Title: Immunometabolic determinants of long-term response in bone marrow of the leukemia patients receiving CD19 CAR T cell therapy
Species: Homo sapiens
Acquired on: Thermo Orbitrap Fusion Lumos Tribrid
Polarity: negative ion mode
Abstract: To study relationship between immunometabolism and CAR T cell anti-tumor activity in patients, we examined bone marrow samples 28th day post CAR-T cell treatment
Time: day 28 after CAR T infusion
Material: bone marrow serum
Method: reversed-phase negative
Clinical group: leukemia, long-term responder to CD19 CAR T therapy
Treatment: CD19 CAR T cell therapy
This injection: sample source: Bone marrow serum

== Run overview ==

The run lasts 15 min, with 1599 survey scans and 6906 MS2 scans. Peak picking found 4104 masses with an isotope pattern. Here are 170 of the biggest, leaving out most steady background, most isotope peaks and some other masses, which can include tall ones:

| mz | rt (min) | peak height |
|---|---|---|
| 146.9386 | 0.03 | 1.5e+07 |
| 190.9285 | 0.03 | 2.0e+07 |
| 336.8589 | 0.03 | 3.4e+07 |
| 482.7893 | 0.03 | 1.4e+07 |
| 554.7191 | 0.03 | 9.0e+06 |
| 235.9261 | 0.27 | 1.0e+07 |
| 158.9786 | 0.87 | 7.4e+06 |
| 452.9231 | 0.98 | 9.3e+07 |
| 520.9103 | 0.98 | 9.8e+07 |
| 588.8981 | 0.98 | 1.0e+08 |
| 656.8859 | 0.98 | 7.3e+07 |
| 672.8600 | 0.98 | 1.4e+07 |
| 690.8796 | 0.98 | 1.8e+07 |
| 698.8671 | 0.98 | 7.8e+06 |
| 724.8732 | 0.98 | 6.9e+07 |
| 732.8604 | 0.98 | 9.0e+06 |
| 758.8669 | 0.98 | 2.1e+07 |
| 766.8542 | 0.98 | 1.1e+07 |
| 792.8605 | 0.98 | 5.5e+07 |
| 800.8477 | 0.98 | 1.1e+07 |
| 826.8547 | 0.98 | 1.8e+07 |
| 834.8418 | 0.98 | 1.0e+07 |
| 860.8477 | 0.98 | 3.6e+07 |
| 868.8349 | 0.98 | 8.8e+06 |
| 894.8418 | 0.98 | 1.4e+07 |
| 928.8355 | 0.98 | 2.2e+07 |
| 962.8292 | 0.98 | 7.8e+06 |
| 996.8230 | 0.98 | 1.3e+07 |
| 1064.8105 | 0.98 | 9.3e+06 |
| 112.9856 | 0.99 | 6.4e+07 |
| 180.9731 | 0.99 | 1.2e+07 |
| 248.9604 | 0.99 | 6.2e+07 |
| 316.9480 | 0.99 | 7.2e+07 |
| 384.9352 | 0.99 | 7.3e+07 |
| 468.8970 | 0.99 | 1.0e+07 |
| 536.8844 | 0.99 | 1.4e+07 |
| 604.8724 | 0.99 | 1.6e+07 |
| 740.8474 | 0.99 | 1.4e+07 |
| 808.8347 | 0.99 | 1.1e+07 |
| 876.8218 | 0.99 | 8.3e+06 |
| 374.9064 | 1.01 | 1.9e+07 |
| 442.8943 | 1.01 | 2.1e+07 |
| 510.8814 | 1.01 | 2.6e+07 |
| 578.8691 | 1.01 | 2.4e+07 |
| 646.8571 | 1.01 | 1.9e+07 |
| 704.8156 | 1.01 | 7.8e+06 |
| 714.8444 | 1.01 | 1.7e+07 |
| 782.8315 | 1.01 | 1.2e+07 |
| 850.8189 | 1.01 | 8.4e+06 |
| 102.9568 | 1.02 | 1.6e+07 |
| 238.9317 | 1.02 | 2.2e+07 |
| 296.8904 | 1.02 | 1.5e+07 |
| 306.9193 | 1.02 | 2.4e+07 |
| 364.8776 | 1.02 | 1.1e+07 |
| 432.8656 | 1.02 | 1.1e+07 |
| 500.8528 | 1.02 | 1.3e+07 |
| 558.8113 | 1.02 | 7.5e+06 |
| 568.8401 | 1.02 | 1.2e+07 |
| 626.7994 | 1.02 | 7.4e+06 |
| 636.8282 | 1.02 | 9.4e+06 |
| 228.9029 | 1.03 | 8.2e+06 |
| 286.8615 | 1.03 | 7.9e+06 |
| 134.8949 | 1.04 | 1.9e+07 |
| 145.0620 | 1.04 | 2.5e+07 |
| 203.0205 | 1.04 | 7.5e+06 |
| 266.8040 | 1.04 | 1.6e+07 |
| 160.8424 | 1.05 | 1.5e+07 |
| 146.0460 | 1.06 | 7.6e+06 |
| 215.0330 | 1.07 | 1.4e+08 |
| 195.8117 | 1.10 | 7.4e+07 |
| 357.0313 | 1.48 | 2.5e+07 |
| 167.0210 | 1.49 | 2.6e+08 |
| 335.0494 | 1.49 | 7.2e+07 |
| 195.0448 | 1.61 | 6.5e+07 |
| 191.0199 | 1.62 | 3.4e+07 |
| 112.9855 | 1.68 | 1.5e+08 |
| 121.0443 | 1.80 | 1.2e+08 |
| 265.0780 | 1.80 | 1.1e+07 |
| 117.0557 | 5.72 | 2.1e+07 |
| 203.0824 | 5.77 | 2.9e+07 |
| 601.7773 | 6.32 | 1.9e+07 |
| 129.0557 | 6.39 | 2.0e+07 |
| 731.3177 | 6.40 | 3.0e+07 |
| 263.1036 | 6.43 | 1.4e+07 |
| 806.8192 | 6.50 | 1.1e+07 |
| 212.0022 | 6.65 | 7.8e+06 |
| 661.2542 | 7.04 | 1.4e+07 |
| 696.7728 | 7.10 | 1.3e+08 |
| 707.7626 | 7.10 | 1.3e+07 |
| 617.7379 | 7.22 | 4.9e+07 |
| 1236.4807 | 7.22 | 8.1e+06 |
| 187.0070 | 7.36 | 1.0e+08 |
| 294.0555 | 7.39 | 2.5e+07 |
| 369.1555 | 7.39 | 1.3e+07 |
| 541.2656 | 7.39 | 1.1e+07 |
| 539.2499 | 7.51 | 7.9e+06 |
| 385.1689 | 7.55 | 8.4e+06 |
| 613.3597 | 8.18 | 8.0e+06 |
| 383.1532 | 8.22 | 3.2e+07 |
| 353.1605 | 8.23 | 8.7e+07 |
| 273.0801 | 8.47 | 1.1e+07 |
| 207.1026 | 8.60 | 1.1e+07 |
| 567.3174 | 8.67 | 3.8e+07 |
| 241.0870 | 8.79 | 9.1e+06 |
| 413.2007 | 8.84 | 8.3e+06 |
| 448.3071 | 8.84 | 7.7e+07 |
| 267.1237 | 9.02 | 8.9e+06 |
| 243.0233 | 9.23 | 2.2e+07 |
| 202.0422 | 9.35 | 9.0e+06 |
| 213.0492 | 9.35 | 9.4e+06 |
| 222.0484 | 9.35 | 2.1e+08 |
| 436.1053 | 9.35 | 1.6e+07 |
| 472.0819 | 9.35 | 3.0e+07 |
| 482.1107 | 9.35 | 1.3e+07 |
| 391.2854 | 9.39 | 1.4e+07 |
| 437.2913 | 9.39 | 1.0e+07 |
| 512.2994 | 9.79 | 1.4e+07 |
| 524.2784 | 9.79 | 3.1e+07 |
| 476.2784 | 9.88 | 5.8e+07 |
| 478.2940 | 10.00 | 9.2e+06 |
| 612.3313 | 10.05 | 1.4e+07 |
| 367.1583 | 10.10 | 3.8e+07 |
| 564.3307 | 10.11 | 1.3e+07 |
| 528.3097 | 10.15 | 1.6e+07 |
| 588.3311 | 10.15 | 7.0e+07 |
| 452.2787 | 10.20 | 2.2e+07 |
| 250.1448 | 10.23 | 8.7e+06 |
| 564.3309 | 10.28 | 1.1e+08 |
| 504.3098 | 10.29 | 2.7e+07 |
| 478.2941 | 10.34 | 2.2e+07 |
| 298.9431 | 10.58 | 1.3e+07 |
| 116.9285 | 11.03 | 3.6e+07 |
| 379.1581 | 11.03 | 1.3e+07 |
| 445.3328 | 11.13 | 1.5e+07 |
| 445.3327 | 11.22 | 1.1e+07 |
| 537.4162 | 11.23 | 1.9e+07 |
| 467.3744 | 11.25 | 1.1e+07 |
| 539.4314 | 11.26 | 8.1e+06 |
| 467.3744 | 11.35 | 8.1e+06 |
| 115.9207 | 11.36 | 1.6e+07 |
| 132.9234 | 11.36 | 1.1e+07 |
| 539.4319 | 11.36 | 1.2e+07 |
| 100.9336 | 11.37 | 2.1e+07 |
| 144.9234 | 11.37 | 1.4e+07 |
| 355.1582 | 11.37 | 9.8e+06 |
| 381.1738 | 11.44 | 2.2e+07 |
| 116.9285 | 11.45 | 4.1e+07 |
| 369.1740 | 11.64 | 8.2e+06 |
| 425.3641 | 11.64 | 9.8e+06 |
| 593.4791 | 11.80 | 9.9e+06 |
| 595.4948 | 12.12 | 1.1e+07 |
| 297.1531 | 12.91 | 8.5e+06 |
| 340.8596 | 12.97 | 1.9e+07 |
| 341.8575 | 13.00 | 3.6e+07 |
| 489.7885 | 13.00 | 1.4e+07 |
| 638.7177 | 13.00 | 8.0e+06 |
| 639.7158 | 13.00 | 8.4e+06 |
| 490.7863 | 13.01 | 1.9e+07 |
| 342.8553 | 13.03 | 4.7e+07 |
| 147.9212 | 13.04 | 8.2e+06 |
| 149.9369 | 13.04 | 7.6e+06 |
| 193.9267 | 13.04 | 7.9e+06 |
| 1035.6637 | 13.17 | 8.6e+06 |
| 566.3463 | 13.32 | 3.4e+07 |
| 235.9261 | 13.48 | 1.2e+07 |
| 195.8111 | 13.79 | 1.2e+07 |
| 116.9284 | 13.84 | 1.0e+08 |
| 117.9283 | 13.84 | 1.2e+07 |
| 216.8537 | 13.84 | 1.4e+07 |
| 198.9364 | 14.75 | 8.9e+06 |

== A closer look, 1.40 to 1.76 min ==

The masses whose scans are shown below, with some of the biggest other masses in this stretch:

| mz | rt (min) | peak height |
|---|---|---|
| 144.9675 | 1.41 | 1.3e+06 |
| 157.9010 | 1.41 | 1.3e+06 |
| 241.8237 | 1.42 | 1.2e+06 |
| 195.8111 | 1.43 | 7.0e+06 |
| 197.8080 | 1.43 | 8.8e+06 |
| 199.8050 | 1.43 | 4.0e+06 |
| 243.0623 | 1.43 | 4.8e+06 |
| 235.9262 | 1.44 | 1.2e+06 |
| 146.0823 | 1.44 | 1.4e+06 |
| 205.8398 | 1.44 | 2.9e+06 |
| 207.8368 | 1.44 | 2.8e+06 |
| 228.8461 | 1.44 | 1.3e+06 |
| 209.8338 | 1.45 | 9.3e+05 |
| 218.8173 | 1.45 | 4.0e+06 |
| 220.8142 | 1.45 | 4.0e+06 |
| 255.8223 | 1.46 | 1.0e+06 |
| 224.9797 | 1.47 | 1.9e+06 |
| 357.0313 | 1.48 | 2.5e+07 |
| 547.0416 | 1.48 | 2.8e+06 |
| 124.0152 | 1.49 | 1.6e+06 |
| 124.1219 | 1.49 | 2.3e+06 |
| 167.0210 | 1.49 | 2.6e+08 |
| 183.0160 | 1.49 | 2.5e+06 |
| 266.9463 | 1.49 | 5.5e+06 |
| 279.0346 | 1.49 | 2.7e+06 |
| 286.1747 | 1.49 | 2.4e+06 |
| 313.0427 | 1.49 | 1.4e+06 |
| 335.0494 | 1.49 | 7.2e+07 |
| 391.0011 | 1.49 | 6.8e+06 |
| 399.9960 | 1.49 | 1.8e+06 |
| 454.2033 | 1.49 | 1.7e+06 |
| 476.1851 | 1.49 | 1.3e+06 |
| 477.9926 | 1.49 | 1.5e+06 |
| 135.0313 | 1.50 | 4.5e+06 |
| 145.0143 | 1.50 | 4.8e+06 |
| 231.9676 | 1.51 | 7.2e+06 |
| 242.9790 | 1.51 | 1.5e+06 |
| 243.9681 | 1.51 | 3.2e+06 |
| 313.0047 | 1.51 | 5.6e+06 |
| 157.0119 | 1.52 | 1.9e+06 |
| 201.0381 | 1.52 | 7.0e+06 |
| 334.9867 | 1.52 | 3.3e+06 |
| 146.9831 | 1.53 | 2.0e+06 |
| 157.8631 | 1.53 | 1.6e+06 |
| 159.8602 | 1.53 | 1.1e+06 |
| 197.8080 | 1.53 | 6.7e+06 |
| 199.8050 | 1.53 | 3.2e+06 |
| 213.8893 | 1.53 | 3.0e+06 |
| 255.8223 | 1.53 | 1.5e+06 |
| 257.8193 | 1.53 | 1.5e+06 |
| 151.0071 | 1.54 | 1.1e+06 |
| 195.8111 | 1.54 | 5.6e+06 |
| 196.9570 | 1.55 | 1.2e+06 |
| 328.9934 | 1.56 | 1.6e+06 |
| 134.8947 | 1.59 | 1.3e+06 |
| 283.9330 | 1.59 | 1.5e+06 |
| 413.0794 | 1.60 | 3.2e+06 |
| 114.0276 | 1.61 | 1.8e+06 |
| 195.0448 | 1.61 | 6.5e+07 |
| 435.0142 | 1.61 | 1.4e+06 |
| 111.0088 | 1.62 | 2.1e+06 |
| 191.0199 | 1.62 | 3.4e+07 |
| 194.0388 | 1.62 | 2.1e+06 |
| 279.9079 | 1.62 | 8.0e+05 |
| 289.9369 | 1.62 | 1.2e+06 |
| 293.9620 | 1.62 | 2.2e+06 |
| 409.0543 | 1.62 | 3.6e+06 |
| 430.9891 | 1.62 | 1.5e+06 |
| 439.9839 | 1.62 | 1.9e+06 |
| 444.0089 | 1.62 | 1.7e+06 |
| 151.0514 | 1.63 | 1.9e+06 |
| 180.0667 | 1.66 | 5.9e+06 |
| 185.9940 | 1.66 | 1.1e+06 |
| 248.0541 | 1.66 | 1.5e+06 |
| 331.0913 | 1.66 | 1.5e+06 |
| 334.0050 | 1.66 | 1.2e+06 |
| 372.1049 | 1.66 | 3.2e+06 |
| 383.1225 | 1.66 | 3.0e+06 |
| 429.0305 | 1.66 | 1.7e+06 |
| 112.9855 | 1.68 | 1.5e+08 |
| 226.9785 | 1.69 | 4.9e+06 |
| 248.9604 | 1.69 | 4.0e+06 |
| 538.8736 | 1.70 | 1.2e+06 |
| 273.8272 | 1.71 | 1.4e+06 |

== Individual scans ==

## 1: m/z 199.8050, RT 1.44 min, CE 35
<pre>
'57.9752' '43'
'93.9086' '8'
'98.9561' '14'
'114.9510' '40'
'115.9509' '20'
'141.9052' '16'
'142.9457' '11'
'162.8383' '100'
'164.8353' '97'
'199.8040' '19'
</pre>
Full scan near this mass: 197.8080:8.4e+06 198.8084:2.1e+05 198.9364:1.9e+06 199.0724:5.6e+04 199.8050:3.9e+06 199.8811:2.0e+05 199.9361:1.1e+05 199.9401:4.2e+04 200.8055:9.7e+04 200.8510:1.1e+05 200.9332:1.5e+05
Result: Likely inorganic or metal-containing ion.

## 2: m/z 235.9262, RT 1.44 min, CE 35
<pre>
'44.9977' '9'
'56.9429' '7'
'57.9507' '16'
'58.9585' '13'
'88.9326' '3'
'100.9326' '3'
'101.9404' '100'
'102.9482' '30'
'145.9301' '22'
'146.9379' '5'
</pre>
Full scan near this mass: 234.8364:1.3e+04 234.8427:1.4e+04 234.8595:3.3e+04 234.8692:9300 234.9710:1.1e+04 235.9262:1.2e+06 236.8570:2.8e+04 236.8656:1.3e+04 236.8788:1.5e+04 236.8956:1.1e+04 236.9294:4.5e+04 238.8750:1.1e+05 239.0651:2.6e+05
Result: Likely inorganic or metal-containing ion.

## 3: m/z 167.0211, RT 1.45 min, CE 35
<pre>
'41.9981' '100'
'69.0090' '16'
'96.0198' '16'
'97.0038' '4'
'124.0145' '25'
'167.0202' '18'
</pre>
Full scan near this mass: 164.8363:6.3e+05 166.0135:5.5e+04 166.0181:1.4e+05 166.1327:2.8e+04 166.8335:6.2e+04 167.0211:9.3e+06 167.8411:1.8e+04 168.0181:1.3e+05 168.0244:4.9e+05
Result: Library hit: Uric acid; C5H4N4O3; [M-H]-; Oc1nc(O)c2nc(O)[nH]c2n1. No standard was run, so an isomer is possible. Belongs to Organoheterocyclic compounds > Imidazopyrimidines.
Fragment ions: m/z 167.0202 C5H3N4O3- precursor; m/z 124.0145 C4H2N3O2- (loss of HNCO); m/z 97.0038 C3HN2O2- (loss of C2H2N2O); m/z 96.0198 C3H2N3O- (loss of C2HNO2); m/z 69.0090 C2HN2O- (loss of C3H2N2O2); m/z 41.9981 CNO- (loss of C4H3N3O2)

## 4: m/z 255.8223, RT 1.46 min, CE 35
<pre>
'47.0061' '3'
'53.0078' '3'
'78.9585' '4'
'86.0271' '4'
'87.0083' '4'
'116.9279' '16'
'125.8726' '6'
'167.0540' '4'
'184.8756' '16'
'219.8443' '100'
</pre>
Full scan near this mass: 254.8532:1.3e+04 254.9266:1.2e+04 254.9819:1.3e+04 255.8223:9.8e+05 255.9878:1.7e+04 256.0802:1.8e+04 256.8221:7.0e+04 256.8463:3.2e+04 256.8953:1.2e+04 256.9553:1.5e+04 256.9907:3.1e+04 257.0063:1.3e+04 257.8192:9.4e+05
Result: Likely inorganic or metal-containing ion.

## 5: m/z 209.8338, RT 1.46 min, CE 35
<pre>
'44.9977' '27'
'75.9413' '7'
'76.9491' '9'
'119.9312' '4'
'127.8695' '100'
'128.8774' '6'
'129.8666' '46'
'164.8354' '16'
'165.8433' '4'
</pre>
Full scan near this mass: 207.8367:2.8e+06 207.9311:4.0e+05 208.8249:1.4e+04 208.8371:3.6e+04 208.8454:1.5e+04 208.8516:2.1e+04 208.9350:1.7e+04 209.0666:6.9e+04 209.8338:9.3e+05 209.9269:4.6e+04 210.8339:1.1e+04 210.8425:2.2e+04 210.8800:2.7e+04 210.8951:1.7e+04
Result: Likely inorganic or metal-containing ion.

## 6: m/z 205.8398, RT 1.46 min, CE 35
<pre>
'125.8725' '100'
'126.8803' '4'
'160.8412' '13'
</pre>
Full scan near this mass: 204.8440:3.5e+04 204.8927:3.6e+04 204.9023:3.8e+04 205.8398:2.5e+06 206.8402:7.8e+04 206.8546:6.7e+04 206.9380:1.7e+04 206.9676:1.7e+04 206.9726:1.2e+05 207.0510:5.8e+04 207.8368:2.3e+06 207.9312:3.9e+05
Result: Likely inorganic or metal-containing ion.

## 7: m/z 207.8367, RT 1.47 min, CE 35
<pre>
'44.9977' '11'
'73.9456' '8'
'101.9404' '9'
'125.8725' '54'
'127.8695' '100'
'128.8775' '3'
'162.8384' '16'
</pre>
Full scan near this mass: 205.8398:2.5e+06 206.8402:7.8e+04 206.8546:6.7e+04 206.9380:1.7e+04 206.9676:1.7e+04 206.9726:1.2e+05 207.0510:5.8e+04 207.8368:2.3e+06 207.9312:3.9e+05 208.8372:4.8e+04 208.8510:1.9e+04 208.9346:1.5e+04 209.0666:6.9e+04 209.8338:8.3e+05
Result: Likely inorganic or metal-containing ion.

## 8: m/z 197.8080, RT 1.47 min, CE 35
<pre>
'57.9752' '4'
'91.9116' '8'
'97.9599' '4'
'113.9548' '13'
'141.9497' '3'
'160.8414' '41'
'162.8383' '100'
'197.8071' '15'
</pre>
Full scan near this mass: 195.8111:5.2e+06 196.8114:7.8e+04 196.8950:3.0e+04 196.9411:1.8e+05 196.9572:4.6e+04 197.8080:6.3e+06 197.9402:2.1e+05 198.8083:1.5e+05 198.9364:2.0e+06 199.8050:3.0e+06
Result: Likely inorganic or metal-containing ion.

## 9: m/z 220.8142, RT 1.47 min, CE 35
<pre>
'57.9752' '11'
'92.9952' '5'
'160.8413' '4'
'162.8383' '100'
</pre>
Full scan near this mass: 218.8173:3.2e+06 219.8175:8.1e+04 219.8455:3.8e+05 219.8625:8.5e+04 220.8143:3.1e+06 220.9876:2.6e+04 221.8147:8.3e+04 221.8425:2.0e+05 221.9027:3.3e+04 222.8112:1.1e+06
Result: Likely inorganic or metal-containing ion.

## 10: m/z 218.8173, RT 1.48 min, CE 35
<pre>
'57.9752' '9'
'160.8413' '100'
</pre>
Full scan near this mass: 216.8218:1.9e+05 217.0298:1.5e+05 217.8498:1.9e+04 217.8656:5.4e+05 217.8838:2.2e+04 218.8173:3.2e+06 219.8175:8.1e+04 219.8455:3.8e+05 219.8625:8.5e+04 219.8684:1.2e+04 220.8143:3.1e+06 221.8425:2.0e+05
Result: Likely inorganic or metal-containing ion. A better scan would help confirm this.

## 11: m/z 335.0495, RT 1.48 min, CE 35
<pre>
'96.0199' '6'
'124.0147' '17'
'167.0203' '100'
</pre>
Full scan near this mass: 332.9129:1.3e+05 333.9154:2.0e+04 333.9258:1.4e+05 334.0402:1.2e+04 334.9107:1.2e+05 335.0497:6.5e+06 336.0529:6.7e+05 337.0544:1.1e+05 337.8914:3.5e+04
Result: Appears at about the same time as scan 3, and together they fit one molecule, C5H4N4O3, as [M-H]- there and [2M-H]- here. That would make the ion C10H7N8O6-.
Fragment ions: m/z 167.0203 C5H3N4O3- (loss of C5H4N4O3); m/z 124.0147 C4H2N3O2-; m/z 96.0199 C3H2N3O-

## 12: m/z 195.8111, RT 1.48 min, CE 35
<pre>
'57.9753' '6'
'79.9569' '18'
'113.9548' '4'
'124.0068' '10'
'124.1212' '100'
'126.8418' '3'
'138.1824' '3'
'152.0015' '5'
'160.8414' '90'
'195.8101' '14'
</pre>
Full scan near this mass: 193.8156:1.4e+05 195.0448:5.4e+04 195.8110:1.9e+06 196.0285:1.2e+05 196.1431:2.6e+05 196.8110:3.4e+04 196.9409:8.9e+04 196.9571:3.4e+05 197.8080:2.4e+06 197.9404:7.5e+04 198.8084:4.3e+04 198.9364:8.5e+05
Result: Likely inorganic or metal-containing ion. A better scan would help confirm this.

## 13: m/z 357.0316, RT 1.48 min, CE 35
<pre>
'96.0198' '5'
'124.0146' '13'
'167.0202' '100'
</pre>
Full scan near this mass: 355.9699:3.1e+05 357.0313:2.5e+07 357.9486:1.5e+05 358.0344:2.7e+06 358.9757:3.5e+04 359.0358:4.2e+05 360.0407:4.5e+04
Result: Comes out with scan 3, and together they fit one molecule, C5H4N4O3, as [M-H]- there and [2M+Na-2H]- here. So this ion is probably C10H6N8NaO6-.
Fragment ions: m/z 167.0202 C5H3N4O3- (loss of C5H3N4NaO3); m/z 124.0146 C4H2N3O2-; m/z 96.0198 C3H2N3O-

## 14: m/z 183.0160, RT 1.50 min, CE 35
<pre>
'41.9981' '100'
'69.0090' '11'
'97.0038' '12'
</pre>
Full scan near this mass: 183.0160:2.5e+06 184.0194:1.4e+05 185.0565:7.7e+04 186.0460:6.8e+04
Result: Likely formula C5H4N4O4 ([M-H]-, ion C5H3N4O4-).
Fragment ions: m/z 97.0038 C3HN2O2- (loss of C2H2N2O2); m/z 69.0090 C2HN2O- (loss of C3H2N2O3); m/z 41.9981 CNO- (loss of C4H3N3O3)
Ranked candidates for C5H4N4O4 [M-H]-: 1,3,6,8-Tetraazaspiro[4.4]nonane-2,4,7,9-tetrone, O=C1NC(=O)C2(N1)NC(=O)NC2=O, p=0.24; 5-Hydroxyisourate, O=C1N=C(O)C2(O)NC(O)=NC2=N1, p=0.18; O=C1NC(=O)C23NC(=O)NC2(N1)O3, p=0.08; 4-hydroxy-3,9-dihydropurine-2,6,8-trione, O=C1N=C2C(=O)NC(=O)NC2(O)N1, p=0.03; none of these, p=0.47

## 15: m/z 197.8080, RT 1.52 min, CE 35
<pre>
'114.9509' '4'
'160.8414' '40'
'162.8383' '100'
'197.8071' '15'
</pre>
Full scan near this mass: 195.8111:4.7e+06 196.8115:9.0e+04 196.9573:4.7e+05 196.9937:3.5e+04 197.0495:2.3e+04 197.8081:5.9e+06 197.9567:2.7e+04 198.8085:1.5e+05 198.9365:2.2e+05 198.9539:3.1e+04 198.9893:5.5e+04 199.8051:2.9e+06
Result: Likely inorganic or metal-containing ion.

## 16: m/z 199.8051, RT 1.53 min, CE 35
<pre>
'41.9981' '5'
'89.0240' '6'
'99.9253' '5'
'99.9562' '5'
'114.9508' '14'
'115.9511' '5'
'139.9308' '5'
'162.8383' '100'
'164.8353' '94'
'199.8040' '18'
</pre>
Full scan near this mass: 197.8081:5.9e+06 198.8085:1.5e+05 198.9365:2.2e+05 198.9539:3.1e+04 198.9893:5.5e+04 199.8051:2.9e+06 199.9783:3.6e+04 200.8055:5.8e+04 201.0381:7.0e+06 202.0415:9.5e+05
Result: Likely inorganic or metal-containing ion. A better scan would help confirm this.

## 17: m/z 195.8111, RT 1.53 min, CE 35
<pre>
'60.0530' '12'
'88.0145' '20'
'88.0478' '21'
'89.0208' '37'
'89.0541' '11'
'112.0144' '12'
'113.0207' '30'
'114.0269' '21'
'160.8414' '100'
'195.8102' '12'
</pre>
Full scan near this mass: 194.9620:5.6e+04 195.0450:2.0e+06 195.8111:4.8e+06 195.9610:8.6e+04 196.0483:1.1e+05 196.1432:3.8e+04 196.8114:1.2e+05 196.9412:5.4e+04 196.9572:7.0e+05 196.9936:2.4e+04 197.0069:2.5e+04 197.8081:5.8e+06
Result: Likely inorganic or metal-containing ion. A better scan would help confirm this.

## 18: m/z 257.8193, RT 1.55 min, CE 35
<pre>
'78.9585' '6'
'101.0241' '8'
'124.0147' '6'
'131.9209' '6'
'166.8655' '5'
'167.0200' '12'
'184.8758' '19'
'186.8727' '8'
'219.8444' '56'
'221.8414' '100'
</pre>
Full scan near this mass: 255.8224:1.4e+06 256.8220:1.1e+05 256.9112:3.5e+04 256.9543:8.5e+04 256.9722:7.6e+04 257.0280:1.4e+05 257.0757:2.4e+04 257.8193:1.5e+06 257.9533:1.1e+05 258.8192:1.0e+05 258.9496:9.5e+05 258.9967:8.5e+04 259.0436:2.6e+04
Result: Likely inorganic or metal-containing ion.

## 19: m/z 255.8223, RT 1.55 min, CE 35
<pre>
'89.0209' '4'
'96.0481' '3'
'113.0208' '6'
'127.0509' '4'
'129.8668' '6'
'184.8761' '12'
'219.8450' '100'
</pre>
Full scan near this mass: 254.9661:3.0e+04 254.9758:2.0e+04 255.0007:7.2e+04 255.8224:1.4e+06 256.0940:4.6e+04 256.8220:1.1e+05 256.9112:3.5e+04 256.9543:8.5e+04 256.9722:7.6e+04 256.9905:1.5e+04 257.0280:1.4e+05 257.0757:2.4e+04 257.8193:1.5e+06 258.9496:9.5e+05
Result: Likely inorganic or metal-containing ion. A better scan would help confirm this.

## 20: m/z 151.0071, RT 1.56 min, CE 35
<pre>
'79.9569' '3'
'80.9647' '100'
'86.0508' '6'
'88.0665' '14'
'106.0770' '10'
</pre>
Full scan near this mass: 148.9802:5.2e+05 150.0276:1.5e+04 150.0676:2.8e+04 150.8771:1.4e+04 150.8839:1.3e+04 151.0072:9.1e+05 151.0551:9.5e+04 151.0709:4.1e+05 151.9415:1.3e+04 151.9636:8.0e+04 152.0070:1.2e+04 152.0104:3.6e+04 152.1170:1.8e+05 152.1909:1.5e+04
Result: Likely 3-oxobutane-1-sulfonic acid, CC(=O)CCS(=O)(=O)O (C4H8O4S, [M-H]-). Likely class: Organic sulfonic acids and derivatives.
Fragment ions: m/z 80.9647 HO3S- (loss of C4H6O)
Ranked candidates for C4H8O4S [M-H]-: 3-oxobutane-1-sulfonic acid, CC(=O)CCS(=O)(=O)O, p=0.74; none of these, p=0.26

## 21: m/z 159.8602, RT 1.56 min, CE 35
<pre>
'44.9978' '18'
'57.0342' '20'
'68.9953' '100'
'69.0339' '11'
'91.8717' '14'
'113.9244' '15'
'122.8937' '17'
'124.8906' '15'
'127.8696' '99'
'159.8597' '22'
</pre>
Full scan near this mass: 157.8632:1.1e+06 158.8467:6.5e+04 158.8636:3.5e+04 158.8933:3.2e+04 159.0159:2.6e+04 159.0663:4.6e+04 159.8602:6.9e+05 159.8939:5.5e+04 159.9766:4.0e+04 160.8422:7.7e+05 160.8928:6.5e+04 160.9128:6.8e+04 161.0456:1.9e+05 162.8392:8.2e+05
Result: Likely inorganic or metal-containing ion.

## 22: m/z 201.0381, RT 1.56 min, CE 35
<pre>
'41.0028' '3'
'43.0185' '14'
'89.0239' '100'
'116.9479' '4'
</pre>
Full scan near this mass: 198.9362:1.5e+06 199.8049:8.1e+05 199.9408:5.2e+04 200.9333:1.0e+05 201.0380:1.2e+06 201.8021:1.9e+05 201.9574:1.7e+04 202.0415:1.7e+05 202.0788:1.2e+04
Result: Ion formula probably C6H10NaO6-. This ion alone may not settle the call.
Fragment ions: m/z 89.0239 C3H5O3- (loss of C3H5NaO3); m/z 43.0185 C2H3O- (loss of C4H7NaO5)

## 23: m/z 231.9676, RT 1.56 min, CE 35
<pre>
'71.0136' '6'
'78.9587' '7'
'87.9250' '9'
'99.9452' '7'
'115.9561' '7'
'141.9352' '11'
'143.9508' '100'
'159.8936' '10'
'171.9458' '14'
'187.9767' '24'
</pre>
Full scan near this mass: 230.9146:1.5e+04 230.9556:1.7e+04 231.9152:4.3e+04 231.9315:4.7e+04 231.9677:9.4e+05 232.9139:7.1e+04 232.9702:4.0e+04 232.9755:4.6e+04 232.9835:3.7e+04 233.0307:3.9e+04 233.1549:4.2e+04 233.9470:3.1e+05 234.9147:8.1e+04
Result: Likely inorganic or metal-containing ion.

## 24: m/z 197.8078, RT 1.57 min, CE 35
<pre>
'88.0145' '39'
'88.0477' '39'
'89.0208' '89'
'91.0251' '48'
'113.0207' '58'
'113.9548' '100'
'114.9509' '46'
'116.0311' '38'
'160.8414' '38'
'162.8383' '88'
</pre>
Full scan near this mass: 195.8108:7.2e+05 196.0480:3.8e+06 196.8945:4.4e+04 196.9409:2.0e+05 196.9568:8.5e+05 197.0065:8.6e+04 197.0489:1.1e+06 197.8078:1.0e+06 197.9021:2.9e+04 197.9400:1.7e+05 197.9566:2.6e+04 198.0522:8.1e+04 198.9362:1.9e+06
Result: Likely inorganic or metal-containing ion. A better scan would help confirm this.

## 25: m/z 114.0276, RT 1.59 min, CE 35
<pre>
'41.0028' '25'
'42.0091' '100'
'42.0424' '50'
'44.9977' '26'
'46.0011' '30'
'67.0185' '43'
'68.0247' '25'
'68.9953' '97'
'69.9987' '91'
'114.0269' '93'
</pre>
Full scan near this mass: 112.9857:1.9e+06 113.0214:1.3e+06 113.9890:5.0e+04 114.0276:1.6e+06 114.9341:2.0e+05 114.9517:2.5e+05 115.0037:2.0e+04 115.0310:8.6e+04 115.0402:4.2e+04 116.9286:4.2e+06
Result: No annotation.

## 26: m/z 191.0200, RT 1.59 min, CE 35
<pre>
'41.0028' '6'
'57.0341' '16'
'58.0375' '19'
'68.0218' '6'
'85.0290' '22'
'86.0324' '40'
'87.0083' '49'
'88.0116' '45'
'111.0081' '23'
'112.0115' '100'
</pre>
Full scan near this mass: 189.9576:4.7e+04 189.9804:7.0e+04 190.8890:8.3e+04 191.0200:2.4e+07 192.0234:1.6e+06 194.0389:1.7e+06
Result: The ion is C6H7O7-. Much of the strong signal is not assigned to this ion.

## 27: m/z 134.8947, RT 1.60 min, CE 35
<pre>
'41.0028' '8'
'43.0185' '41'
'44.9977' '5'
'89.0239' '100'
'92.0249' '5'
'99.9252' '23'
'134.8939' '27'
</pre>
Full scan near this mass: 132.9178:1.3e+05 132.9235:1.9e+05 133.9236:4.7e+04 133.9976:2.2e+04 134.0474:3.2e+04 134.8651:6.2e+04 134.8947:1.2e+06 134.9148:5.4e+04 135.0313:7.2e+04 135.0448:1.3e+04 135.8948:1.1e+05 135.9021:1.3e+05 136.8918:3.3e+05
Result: Unassigned.

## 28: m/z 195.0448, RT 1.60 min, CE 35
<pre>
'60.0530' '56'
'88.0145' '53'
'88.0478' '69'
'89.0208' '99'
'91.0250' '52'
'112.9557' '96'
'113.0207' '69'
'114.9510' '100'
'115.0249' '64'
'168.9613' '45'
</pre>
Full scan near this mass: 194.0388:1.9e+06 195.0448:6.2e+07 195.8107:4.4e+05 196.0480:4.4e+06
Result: Unknown.

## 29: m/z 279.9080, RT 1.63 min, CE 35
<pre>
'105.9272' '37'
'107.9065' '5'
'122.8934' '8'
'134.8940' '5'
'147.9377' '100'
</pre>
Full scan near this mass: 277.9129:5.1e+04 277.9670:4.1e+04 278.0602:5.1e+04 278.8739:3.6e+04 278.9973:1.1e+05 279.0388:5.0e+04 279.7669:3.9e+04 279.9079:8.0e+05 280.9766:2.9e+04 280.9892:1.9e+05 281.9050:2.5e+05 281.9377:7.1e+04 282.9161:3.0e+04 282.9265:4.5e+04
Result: Likely inorganic or metal-containing ion.

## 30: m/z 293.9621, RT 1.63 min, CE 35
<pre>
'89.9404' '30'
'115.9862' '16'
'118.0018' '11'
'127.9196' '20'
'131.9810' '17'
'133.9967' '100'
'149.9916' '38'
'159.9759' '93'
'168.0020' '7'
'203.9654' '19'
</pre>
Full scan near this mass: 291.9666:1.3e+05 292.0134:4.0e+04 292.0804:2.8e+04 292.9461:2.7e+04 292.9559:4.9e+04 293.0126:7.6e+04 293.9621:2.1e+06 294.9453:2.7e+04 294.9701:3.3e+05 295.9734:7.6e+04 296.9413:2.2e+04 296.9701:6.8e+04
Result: Likely inorganic or metal-containing ion.

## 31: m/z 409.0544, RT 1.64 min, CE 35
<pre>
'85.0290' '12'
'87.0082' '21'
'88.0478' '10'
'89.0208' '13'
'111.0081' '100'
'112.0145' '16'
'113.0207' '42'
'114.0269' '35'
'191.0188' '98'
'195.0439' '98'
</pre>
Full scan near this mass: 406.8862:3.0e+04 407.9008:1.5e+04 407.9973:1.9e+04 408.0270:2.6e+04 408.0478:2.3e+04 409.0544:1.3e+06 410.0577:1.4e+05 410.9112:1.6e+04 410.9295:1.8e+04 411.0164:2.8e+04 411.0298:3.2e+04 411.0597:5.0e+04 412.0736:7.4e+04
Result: Not annotated.

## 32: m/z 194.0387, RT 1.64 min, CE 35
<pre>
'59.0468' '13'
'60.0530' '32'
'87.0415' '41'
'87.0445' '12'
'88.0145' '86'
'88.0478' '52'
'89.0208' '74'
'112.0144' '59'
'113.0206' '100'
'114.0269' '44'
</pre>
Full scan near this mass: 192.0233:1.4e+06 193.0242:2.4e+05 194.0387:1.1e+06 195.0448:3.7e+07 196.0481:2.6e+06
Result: Likely magnesium adduct ion: MgC3H10N2O6-.

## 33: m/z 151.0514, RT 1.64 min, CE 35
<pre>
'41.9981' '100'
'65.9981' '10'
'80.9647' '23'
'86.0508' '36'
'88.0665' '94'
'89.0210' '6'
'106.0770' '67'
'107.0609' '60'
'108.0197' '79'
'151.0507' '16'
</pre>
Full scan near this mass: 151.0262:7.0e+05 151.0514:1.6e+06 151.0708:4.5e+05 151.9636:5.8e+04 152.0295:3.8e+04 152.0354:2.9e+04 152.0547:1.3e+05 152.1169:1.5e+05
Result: Likely formula C7H8N2O2 ([M-H]-, ion C7H7N2O2-). Much of the strong signal is not assigned to this ion.

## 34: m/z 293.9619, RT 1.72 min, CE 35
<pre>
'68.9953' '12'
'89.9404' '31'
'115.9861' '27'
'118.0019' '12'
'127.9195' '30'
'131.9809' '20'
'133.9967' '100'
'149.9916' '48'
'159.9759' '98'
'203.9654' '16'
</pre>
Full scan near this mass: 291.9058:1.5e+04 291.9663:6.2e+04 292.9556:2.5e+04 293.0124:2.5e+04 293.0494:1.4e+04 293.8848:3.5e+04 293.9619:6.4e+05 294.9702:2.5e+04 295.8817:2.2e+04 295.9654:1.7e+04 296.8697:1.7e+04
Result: Likely inorganic or metal-containing ion.

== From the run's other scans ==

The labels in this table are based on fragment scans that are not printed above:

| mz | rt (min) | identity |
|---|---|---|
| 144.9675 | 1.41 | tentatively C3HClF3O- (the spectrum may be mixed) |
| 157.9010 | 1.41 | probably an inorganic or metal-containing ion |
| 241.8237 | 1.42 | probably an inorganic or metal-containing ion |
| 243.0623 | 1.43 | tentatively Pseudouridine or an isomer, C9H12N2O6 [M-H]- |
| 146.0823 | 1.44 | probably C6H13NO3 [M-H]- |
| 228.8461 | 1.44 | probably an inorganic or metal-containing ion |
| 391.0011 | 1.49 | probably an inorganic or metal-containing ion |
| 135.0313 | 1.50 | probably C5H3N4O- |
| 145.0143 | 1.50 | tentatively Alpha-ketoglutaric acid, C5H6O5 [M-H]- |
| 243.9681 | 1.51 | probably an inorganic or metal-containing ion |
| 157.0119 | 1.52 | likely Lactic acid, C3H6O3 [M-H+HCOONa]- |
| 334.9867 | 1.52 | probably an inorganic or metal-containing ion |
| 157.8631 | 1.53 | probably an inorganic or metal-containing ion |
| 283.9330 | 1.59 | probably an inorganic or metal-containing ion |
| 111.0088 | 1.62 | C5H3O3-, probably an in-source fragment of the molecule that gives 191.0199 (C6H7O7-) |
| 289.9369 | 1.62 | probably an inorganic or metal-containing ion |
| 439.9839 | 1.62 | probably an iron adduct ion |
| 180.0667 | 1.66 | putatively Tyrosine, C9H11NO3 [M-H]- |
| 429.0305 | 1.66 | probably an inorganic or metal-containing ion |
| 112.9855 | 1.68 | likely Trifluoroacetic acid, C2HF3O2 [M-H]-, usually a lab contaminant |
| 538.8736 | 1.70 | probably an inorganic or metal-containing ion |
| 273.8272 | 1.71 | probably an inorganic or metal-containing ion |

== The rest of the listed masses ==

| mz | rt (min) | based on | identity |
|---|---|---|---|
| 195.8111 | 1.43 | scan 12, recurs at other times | probably an inorganic or metal-containing ion (perhaps background, or a peak's tail) |
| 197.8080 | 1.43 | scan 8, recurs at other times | probably an inorganic or metal-containing ion (perhaps background, or a peak's tail) |
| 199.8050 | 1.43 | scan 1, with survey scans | probably an isotope peak of 197.8080 |
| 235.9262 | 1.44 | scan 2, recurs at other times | probably an inorganic or metal-containing ion (perhaps background, or a peak's tail) |
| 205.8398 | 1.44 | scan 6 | probably an inorganic or metal-containing ion |
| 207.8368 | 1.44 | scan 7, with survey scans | probably an isotope peak of 205.8398 |
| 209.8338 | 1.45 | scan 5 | probably an inorganic or metal-containing ion |
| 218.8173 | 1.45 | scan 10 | probably an inorganic or metal-containing ion |
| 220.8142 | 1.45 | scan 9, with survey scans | probably an isotope peak of 218.8173 |
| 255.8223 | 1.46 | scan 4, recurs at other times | probably an inorganic or metal-containing ion (perhaps background, or a peak's tail) |
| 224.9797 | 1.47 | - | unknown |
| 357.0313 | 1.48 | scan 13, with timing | probably [2M+Na-2H]- of the molecule that gives 167.0210 (putatively Uric acid) |
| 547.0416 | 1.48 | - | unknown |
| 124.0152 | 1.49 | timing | probably an in-source fragment of the molecule that gives 167.0210 (putatively Uric acid) |
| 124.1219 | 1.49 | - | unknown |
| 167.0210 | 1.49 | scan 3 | putatively Uric acid, C5H4N4O3 [M-H]- |
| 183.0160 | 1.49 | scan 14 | probably C5H4N4O4 [M-H]- |
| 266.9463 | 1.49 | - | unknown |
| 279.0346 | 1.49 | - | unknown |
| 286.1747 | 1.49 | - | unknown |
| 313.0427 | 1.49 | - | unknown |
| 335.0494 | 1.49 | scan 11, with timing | probably [2M-H]- of the molecule that gives 167.0210 (putatively Uric acid) |
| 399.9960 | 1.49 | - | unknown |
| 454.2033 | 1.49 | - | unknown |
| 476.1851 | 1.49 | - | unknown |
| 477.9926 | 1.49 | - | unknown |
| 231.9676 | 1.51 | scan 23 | probably an inorganic or metal-containing ion |
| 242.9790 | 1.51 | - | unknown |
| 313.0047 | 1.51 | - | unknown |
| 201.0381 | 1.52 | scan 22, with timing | probably [2M+Na-2H]- of the molecule that gives 157.0119 (likely Lactic acid) |
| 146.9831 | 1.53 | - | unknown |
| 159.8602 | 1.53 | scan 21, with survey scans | probably an isotope peak of 157.8631 |
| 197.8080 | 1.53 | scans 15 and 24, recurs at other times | probably an inorganic or metal-containing ion (perhaps background, or a peak's tail) |
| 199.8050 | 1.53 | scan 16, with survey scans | probably an isotope peak of 197.8080 |
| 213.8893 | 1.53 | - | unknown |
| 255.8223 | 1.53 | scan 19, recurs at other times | probably an inorganic or metal-containing ion (perhaps background, or a peak's tail) |
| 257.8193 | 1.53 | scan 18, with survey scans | probably an isotope peak of 255.8223 |
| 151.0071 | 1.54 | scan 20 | likely 3-oxobutane-1-sulfonic acid, C4H8O4S [M-H]- |
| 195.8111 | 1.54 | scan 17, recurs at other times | probably an inorganic or metal-containing ion (perhaps background, or a peak's tail) |
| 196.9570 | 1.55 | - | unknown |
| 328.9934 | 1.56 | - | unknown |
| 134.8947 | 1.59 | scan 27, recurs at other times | unknown (perhaps background, or a peak's tail) |
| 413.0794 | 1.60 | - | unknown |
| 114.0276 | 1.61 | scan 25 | unknown |
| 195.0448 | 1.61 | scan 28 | unknown |
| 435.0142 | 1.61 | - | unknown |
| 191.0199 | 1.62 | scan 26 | probably C6H7O7- (the spectrum may be mixed) |
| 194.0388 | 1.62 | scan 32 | probably a magnesium adduct ion |
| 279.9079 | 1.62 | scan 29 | probably an inorganic or metal-containing ion |
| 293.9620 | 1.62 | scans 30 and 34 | probably an inorganic or metal-containing ion |
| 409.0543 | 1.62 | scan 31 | unknown |
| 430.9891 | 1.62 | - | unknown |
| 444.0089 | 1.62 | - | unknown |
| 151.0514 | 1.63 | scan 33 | probably C7H8N2O2 [M-H]- (the spectrum may be mixed) |
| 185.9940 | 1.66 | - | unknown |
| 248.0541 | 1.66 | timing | probably [M-H+HCOONa]- of the molecule that gives 180.0667 (putatively Tyrosine) |
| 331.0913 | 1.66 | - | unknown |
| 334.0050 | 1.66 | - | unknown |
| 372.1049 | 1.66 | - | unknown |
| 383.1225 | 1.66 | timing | probably [2M+Na-2H]- of the molecule that gives 180.0667 (putatively Tyrosine) |
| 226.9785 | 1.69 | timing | probably [2M-H]- of the molecule that gives 112.9855 (likely Trifluoroacetic acid), usually a lab contaminant |
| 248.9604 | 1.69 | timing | probably [2M+Na-2H]- of the molecule that gives 112.9855 (likely Trifluoroacetic acid), usually a lab contaminant |

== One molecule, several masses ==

- At 1.49 min, 4 masses probably come from one molecule, putatively Uric acid (C5H4N4O3): 167.0210 [M-H]-, 335.0494 [2M-H]-, 357.0313 [2M+Na-2H]- and 124.0152 fragment.
- At 1.52 min, 2 masses probably come from one molecule, likely Lactic acid (C3H6O3): 157.0119 [M-H+HCOONa]- and 201.0381 [2M+Na-2H]-.
- At 1.66 min, 3 masses probably come from one molecule, putatively Tyrosine (C9H11NO3): 180.0667 [M-H]-, 248.0541 [M-H+HCOONa]- and 383.1225 [2M+Na-2H]-.
- At 1.68 min, 3 masses probably come from one molecule, likely Trifluoroacetic acid (C2HF3O2), usually a lab contaminant: 112.9855 [M-H]-, 226.9785 [2M-H]- and 248.9604 [2M+Na-2H]-.